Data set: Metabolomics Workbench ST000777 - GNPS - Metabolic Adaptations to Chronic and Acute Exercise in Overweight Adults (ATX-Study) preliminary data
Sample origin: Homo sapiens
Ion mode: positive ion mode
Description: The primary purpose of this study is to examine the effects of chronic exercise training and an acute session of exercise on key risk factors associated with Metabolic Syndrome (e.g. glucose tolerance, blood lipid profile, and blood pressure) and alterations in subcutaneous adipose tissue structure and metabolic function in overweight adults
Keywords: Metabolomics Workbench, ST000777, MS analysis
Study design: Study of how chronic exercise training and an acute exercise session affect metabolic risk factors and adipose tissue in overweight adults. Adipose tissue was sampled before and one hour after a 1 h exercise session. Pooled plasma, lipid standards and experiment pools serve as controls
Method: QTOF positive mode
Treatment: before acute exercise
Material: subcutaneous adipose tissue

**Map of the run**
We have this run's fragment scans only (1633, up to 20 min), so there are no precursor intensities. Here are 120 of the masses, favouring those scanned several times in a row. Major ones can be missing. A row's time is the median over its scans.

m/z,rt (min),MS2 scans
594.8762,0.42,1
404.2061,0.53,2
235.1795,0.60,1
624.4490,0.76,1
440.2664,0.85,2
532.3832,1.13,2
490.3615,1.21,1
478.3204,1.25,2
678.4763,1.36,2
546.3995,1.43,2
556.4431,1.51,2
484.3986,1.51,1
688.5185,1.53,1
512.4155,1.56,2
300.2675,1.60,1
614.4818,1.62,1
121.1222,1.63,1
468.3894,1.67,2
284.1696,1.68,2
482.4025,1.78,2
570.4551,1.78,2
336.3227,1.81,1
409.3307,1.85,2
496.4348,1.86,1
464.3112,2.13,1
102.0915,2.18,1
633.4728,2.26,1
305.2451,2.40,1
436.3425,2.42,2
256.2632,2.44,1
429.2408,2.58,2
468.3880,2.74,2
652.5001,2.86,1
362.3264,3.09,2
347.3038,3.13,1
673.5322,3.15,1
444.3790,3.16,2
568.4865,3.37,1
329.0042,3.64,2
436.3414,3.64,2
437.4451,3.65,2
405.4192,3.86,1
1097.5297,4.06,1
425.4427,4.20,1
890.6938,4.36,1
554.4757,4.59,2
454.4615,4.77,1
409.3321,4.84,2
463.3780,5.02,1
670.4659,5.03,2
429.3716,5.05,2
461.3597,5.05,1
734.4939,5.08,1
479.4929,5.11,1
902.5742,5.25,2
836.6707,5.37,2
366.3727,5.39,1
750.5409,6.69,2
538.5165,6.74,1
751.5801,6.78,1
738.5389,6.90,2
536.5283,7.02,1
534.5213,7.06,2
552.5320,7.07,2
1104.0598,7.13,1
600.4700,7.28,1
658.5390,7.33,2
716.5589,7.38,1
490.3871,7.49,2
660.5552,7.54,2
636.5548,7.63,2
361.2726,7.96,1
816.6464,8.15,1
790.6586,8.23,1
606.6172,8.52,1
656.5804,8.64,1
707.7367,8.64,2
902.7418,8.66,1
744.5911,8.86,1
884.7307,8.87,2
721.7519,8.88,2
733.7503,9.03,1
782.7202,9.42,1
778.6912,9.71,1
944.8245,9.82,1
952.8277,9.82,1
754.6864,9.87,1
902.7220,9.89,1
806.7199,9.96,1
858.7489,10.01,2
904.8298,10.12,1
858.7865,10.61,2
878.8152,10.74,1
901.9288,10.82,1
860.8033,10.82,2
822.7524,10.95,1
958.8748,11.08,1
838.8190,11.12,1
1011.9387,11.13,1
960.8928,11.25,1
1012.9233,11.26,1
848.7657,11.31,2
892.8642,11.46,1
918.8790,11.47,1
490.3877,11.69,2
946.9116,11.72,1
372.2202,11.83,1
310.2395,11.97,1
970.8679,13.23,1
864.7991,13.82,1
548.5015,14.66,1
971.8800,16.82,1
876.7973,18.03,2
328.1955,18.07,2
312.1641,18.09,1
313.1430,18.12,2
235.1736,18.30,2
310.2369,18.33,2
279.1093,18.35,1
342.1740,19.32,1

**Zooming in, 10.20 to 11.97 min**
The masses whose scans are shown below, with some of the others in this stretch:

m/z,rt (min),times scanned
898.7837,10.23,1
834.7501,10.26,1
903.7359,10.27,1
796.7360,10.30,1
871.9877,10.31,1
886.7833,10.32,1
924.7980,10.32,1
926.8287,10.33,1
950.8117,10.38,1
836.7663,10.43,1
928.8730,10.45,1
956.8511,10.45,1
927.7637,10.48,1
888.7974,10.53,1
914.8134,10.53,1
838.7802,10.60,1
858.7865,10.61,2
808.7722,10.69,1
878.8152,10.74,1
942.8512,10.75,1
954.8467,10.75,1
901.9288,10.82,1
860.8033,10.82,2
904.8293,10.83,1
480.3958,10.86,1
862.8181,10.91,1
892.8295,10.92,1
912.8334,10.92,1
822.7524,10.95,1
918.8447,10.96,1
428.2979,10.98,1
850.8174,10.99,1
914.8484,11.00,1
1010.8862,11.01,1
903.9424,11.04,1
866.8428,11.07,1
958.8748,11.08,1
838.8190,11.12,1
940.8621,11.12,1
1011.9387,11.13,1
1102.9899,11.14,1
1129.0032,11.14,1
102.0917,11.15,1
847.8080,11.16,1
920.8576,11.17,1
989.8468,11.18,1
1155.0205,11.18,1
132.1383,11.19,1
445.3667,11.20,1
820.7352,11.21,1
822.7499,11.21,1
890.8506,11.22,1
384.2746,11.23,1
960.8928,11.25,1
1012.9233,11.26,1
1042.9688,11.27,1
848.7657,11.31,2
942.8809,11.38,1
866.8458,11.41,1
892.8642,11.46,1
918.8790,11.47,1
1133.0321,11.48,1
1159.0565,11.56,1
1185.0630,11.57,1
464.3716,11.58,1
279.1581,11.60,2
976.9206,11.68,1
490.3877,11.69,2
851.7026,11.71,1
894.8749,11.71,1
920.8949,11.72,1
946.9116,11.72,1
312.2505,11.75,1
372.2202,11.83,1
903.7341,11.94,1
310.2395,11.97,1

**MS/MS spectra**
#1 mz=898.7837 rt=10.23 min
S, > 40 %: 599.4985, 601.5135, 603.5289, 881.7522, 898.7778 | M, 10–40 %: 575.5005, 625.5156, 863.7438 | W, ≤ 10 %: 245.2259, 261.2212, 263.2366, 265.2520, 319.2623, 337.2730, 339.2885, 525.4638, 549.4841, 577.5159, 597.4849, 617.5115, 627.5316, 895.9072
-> Precursor ion composition C57H104NO6+; no structure assigned.
Fragment ions:
- 261.2212: C18H29O+
- 263.2366: C18H31O+
- 265.2520: C18H33O+
- 337.2730: C21H37O3+
- 339.2885: C21H39O3+
- 575.5005: C37H67O4+
- 577.5159: C37H69O4+
- 597.4849: C39H65O4+
- 625.5156: C41H69O4+
- 627.5316: C41H71O4+
- 863.7438: C57H99O5+ (H2O + NH3 lost)
- 898.7778: precursor

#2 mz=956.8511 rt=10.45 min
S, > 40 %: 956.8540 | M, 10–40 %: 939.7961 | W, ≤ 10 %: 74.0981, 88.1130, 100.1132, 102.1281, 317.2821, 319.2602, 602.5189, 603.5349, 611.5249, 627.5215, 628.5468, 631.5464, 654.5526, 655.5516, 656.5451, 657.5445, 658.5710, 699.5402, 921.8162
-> Fragments with one fitting formula: 102.1281 C6H16N+, 88.1130 C5H14N+. No formula scored well. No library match.

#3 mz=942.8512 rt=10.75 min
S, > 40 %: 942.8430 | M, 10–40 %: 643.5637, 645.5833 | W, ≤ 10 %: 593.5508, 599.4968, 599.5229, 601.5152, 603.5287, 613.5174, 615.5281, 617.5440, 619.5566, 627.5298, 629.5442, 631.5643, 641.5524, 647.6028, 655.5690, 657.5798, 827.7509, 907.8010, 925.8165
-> Level 3: C60H108O6 | [M+NH4]+ | TG 57:4 or isomer.
Fragment ions:
- 643.5637: C42H75O4+
- 645.5833: C42H77O4+
- 925.8165: C60H109O6+ (NH3 lost)
- 942.8430: precursor

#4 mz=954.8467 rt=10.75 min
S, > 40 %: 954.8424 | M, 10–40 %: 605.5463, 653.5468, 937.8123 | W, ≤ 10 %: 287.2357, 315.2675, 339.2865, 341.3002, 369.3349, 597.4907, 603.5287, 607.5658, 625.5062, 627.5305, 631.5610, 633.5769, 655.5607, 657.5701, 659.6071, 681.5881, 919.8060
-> The ion is C61H112NO6+.

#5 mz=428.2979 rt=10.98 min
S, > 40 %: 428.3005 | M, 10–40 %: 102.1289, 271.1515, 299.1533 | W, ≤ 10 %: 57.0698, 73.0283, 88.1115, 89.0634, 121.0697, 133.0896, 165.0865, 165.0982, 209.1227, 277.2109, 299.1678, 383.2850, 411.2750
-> Fragments with one fitting formula: 88.1115 C5H14N+, 57.0698 C4H9+. No formula scored well. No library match.

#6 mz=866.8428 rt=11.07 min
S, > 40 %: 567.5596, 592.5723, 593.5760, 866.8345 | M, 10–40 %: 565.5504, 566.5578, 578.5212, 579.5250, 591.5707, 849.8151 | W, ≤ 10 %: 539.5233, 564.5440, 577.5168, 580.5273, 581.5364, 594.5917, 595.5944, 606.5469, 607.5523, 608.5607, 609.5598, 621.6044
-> Best ion formula, uncertain: C55H110NO5+. The selected precursor is its M+2 isotope peak. Confidence 0.62.

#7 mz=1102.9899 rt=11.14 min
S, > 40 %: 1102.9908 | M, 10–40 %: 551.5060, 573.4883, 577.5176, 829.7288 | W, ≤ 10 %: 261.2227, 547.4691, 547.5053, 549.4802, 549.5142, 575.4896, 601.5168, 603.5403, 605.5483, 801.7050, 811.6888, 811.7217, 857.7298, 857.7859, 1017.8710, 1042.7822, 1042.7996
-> Best ion formula, uncertain: C69H132NO8+.

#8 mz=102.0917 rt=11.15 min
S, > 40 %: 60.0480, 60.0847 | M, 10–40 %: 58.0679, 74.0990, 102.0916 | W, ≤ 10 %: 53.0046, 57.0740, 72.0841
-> Best ion formula, uncertain: C5H12NO+.

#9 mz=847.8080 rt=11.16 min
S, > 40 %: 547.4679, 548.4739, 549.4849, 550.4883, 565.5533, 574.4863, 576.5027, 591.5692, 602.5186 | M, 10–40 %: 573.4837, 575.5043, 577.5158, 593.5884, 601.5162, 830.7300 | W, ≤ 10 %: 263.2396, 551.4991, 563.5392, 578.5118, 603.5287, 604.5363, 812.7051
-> The ion is C55H107O5+. This ion alone may not settle the call.

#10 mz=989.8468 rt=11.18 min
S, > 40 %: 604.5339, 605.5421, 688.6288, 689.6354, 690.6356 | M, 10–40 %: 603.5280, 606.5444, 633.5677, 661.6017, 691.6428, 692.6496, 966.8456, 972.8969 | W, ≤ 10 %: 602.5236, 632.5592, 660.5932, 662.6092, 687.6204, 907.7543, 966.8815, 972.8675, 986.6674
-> The ion is C63H114NaO6+. This ion alone may not settle the call.

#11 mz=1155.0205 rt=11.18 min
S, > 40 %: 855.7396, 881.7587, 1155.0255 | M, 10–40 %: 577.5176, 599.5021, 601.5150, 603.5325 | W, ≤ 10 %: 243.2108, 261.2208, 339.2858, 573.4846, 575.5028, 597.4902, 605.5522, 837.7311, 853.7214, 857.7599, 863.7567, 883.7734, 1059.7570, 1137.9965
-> Ion C73H136NO8+, likely [M+NH4]+ of C73H132O8; structure open. Confidence 0.98.
Candidates for C73H132O8 [M+NH4]+, with the chance of each:
- CCCCCC=CCC=CCCCCCCCC(=O)OCC(COC(=O)CCCCCCCC=CCC=CCCCCC)OC(=O)CCCCCCCC(CCCCCCCCC)OC(=O)CCCCCCCCCCCCCCC: 0.22
- CCCCCC=CCC=CCCCCCCCC(=O)OCC(COC(=O)CCCCCCCC=CCC=CCCCCC)OC(=O)CCCCCC(CCCCCCCCCCC)OC(=O)CCCCCCCCCCCCCCC: 0.18
- CCCCCC=CCC=CCCCCCCCC(=O)OCC(COC(=O)CCCCCCCC=CCC=CCCCCC)OC(=O)CCCC(CCCCCCCCCCCCC)OC(=O)CCCCCCCCCCCCCCC: 0.13
- not listed: 0.47
Fragment ions:
- 261.2208: C18H29O+
- 837.7311: C55H97O5+
- 855.7396: C55H99O6+
- 857.7599: C55H101O6+
- 881.7587: C57H101O6+
- 883.7734: C57H103O6+
- 1155.0255: precursor

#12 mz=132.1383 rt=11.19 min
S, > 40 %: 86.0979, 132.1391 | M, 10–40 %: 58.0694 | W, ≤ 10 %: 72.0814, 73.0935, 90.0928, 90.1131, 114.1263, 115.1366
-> The ion is C7H18NO+. A better scan would help confirm this.

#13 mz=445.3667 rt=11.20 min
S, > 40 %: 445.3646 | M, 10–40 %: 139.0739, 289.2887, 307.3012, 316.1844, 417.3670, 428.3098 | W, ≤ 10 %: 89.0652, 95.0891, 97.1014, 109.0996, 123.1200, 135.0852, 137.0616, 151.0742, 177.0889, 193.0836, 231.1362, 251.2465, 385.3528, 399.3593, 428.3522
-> Best ion formula, uncertain: C29H49O3+.

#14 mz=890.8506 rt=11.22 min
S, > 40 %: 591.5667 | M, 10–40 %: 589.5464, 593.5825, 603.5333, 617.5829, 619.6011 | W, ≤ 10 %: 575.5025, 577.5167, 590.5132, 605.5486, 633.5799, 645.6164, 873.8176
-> The ion is C57H112NO5+.

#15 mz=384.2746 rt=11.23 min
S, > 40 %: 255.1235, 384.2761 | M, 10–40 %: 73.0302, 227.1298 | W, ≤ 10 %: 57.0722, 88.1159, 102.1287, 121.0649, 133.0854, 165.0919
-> Best ion formula, uncertain: C21H38NO5+. A better scan would help confirm this. Confidence 0.75.
Fragment ions:
- 102.1287: C6H16N+
- 121.0649: C8H9O+
- 165.0919: C10H13O2+
- 255.1235: C13H19O5+
- 384.2761: precursor

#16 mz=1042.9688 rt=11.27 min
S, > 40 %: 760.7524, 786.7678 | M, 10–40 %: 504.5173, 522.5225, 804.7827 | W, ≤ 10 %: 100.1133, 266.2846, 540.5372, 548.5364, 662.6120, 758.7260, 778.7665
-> Best ion formula, uncertain: C67H128NO6+. A better scan would help confirm this. Confidence 0.81.
Fragment ions:
- 758.7260: C46H96NO6+
- 760.7524: C50H98NO3+
- 778.7665: C50H100NO4+
- 786.7678: C52H100NO3+
- 804.7827: C52H102NO4+

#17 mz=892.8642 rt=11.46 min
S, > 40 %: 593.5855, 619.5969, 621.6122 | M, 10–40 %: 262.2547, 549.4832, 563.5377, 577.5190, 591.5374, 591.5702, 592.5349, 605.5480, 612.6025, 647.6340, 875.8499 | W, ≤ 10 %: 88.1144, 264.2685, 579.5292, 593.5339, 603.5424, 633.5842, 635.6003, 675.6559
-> The ion is C57H114NO5+. A better scan would help confirm this.

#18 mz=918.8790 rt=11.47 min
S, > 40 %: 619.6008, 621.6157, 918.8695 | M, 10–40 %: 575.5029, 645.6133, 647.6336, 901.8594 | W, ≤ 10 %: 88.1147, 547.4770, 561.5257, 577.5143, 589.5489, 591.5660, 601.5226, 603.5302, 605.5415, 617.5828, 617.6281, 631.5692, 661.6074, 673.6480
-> Mass differences fit NH3 to 901.8594. No formula scored well. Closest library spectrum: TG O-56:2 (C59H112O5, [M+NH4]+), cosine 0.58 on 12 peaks; too weak to name it.

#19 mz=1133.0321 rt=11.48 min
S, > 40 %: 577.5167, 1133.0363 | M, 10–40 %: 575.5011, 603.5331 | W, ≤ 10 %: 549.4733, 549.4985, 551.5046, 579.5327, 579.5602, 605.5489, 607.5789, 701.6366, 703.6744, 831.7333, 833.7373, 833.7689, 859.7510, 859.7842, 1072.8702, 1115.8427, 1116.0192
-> The ion is C71H138NO8+.

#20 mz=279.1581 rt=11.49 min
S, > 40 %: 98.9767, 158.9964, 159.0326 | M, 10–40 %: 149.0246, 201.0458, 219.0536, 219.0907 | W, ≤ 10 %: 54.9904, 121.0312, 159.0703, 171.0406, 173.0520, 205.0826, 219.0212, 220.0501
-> Reads as calcium adduct ion (CaC10H27N2O4+). Confidence 0.73.

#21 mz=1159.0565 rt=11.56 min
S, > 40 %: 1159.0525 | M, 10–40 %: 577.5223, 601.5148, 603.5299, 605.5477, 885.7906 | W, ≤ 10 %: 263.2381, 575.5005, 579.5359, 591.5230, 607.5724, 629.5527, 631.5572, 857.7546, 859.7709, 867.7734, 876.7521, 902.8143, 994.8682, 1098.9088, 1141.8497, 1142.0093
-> The ion is C73H140NO8+.

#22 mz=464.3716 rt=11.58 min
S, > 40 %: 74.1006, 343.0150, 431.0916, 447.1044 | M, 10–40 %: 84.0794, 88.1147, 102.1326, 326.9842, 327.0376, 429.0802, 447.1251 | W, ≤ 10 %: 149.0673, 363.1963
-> Best ion formula, uncertain: C28H50NO4+. A better scan would help confirm this. Some main peaks are unassigned, so the spectrum may be mixed.

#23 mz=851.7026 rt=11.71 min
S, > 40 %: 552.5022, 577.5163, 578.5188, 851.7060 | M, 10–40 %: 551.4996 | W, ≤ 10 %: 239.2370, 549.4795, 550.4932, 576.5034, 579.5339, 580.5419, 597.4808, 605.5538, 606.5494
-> Best ion formula, uncertain: C53H96NaO6+. This ion alone may not settle the call.

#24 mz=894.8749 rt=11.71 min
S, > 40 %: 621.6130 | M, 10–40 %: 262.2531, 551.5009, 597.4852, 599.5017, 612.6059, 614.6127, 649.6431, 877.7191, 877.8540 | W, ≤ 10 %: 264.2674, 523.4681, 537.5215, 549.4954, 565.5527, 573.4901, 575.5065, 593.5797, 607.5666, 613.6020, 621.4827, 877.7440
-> The ion is C57H116NO5+. A better scan would help confirm this.

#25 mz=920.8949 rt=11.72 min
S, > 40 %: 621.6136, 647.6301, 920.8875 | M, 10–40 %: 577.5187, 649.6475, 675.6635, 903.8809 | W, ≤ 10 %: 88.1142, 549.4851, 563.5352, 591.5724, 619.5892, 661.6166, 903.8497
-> No formula scored well. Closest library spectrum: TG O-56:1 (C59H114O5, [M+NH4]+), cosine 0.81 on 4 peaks; too weak to name it.

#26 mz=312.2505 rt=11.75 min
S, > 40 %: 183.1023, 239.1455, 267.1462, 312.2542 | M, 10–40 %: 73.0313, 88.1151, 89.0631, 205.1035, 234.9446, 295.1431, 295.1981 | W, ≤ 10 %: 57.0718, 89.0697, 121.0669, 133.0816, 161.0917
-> [M+NH4]+ of C18H30O3; a weak lead is NP-40, CC(C)(C)CC(C)(C)c1ccc(OCCOCCO)cc1 or something close to it.

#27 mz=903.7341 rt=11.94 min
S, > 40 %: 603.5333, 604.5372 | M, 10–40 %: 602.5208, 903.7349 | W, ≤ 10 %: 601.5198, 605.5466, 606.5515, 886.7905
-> Best ion formula, uncertain: C57H100NaO6+.
Fragment ions:
- 605.5466: C37H74NaO4+
- 903.7349: precursor

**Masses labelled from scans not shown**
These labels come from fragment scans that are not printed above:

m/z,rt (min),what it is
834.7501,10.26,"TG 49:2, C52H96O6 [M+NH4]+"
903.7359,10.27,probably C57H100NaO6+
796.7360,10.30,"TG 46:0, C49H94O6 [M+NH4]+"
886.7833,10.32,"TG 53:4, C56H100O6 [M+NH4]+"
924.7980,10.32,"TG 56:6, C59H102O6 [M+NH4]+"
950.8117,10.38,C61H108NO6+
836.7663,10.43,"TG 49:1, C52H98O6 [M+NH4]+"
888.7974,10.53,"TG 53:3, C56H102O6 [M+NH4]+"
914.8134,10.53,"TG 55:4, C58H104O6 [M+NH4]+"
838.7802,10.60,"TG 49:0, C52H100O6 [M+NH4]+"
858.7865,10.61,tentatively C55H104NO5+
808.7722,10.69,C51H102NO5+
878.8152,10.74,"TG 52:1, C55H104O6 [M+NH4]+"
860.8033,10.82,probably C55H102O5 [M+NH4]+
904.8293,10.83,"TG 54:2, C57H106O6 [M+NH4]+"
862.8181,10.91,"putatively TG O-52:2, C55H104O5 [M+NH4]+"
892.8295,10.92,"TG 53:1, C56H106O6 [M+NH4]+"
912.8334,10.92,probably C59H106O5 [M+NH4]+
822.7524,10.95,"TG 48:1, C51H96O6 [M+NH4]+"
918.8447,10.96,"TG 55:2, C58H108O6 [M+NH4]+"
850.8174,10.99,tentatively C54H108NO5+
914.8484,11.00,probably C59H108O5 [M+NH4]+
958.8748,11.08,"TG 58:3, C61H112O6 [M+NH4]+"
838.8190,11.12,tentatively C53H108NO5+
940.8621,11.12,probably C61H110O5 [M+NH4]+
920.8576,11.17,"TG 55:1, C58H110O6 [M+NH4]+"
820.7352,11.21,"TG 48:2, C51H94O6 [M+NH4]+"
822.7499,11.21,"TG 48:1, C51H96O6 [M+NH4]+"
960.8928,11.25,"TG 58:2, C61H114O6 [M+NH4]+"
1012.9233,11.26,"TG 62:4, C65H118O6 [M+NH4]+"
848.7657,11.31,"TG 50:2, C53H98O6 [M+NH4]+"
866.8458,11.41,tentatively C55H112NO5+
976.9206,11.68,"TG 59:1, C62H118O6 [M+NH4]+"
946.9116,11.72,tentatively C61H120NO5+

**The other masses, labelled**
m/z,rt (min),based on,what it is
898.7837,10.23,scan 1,C57H104NO6+
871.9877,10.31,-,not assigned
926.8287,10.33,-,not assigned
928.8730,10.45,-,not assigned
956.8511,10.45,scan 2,not assigned
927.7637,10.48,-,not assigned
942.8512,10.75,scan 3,"tentatively TG 57:4 or an isomer, C60H108O6 [M+NH4]+"
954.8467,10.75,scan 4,probably C61H112NO6+
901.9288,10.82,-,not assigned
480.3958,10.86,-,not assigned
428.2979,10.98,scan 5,not assigned
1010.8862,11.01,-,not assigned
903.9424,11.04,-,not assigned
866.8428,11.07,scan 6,perhaps an isotope peak of C55H110NO5+
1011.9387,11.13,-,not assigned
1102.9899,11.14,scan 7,tentatively C69H132NO8+
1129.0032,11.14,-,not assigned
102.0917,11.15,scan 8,tentatively C5H12NO+
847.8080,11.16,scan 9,probably C55H107O5+
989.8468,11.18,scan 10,probably C63H114NaO6+
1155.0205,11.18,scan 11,probably C73H132O8 [M+NH4]+
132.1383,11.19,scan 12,probably C7H18NO+
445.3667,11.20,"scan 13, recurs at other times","tentatively C29H49O3+ (perhaps background, or a peak's tail)"
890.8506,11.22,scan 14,probably C57H112NO5+
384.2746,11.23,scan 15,tentatively C21H38NO5+
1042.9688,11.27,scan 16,tentatively C67H128NO6+
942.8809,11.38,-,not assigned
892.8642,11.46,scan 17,probably C57H114NO5+
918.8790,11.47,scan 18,not assigned
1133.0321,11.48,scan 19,probably C71H138NO8+
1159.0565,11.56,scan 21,probably C73H140NO8+
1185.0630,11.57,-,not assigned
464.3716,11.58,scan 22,tentatively C28H50NO4+ (the spectrum may be mixed)
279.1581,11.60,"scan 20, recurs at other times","probably a calcium adduct ion (perhaps background, or a peak's tail)"
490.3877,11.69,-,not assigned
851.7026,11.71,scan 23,tentatively C53H96NaO6+
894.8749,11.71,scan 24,probably C57H116NO5+
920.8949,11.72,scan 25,not assigned
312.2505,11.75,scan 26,"tentatively NP-40 or an isomer, C18H30O3 [M+NH4]+, usually a lab contaminant"
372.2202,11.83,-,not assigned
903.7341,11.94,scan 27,tentatively C57H100NaO6+
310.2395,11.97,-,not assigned